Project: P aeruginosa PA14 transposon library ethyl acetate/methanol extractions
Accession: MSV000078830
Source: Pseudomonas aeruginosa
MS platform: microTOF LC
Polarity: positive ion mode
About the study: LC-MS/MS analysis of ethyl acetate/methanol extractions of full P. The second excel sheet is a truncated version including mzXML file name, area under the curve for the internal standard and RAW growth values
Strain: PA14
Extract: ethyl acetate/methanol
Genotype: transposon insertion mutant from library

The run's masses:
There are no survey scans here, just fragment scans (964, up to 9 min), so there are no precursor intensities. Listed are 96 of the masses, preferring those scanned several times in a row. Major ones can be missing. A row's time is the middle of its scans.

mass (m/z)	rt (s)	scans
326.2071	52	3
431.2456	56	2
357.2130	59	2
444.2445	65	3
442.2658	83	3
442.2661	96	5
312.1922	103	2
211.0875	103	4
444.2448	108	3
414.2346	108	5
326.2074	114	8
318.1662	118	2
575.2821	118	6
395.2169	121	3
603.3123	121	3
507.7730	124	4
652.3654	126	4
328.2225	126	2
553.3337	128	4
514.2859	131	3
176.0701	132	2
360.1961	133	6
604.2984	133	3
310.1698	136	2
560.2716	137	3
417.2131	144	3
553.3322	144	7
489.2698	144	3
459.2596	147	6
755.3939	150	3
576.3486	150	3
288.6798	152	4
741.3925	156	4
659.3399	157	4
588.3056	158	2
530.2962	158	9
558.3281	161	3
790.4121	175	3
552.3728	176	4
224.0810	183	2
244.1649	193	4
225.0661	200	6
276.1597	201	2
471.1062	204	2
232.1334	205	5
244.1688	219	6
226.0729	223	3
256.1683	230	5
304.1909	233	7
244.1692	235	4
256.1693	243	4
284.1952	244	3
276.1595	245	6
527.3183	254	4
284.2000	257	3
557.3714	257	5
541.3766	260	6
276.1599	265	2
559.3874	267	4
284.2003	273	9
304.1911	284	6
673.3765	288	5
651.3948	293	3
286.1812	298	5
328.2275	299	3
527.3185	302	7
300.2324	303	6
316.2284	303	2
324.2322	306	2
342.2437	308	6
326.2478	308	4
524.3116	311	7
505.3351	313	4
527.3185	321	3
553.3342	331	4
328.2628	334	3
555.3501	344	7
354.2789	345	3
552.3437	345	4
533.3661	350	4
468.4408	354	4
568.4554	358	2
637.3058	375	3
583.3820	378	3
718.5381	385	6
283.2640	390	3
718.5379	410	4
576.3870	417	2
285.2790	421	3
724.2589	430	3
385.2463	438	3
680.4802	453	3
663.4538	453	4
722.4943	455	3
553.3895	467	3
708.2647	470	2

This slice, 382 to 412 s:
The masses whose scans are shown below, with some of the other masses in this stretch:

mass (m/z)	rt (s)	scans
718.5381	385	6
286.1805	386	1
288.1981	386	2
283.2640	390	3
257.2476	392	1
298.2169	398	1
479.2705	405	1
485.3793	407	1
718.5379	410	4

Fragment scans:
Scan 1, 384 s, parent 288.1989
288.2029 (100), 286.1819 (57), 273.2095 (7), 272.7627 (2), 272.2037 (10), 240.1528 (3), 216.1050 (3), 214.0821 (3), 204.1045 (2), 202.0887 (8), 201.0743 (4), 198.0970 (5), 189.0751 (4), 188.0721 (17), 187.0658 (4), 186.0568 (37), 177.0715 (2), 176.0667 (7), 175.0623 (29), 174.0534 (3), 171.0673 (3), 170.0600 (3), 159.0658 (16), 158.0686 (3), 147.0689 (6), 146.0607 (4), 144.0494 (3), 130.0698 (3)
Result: Reads as magnesium adduct ion (MgC14H29N2ONa+). (p = 0.58)

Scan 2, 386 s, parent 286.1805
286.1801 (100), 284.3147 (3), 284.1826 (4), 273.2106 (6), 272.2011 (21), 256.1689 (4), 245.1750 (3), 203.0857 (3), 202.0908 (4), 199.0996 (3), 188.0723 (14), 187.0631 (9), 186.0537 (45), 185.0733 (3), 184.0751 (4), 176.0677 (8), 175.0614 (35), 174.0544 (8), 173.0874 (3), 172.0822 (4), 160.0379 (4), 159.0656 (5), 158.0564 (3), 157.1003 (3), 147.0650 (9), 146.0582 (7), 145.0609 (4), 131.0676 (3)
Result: Ion formula probably C18H24NO2+. (p = 0.81).
Chance of each structure for C18H23NO2 [M+H]+:
- 1-hydroxy-2-(non-1-en-1-yl)quinolin-4-one, CCCCCCCC=Cc1cc(=O)c2ccccc2n1O 0.13
- 1-hydroxy-2-[(E)-non-2-enyl]quinolin-4-one, CCCCCCC=CCc1cc(=O)c2ccccc2n1O 0.04
- other 0.83
Assigned peaks:
- 146.0582: C9H8NO+ (loss of C9H16O)
- 157.1003: C12H13+ (loss of C6H11NO2)
- 160.0379: C9H6NO2+ (loss of C9H18)
- 174.0544: C10H8NO2+ (loss of C8H16)
- 184.0751: C12H10NO+ (loss of C6H14O)
- 186.0537: C11H8NO2+ (loss of C7H16)
- 188.0723: C11H10NO2+ (loss of C7H14)
- 256.1689: C17H22NO+ (loss of CH2O)
- 286.1801: C18H24NO2+ (precursor)

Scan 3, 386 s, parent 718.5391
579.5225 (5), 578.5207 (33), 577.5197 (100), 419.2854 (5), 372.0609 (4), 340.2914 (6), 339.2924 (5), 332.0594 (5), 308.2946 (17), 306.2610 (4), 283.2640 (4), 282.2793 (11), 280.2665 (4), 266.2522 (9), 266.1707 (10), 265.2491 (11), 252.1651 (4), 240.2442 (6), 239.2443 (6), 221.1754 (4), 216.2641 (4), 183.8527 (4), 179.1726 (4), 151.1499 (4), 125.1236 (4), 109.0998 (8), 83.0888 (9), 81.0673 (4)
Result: C39H77NO8P+; most likely C39H76NO8P as [M+H]+. No structure assigned. (p = 0.98).
Assigned peaks:
- 109.0998: C8H13+
- 151.1499: C11H19+
- 221.1754: C11H25O4+
- 280.2665: C18H34NO+
- 282.2793: C18H36NO+
- 283.2640: C18H35O2+
- 308.2946: C20H38NO+
- 577.5197: C37H69O4+ (loss of C2H8NO4P)

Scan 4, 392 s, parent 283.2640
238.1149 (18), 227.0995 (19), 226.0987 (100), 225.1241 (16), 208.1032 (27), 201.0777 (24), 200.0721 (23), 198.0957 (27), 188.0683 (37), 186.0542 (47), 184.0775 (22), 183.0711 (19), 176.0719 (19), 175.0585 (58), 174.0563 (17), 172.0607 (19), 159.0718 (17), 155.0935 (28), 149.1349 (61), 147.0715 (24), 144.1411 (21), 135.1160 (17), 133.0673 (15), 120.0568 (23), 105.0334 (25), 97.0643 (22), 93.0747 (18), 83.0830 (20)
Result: Ion formula probably C18H35O2+. This scan alone may not settle the call. Much of the strong signal is not assigned to this ion.

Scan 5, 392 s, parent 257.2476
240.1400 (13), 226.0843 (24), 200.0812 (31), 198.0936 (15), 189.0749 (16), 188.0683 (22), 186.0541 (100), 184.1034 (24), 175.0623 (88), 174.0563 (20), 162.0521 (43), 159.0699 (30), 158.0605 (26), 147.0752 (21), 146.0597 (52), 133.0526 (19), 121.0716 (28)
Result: Ion formula probably C16H33O2+. This scan alone may not settle the call. Much of the strong signal is not assigned to this ion.

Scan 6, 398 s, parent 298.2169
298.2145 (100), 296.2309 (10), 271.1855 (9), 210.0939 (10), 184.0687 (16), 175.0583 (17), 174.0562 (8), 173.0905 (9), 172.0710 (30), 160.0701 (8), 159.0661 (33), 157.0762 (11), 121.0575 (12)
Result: Ion formula probably C20H28NO+.

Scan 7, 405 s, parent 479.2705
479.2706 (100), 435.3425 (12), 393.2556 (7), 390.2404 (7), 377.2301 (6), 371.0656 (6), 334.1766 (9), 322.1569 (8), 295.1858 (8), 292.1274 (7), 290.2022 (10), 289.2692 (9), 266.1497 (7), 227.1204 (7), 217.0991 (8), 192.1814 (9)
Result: Ion formula probably C28H41NaO3P+. This ion alone may not settle the call.

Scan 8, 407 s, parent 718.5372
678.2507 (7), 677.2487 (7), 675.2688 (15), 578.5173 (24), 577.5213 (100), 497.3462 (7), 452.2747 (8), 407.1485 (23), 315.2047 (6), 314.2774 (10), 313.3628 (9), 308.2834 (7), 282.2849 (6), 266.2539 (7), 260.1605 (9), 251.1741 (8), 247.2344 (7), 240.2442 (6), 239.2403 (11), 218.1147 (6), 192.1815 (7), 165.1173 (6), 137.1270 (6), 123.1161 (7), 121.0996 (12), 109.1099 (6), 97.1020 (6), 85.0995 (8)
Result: Probably PE 34:1, C39H76NO8P, as [M+H]+. (p = 0.75).
Assigned peaks:
- 85.0995: C6H13+
- 97.1020: C7H13+
- 121.0996: C9H13+
- 123.1161: C9H15+
- 251.1741: C12H28O3P+
- 452.2747: C21H43NO7P+
- 577.5213: C37H69O4+ (loss of C2H8NO4P)
- 578.5173: C36H68NO4+ (loss of C3H9O4P)

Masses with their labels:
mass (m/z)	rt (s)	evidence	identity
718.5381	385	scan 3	probably C39H76NO8P [M+H]+
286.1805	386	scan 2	tentatively C18H24NO2+
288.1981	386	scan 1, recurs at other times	probably a magnesium adduct ion (perhaps background, or a peak's tail)
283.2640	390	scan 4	tentatively C18H35O2+ (the spectrum may be mixed)
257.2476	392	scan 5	tentatively C16H33O2+ (the spectrum may be mixed)
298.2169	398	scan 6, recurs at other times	tentatively C20H28NO+ (perhaps background, or a peak's tail)
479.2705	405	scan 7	tentatively C28H41NaO3P+
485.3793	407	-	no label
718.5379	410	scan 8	likely PE 34:1, C39H76NO8P [M+H]+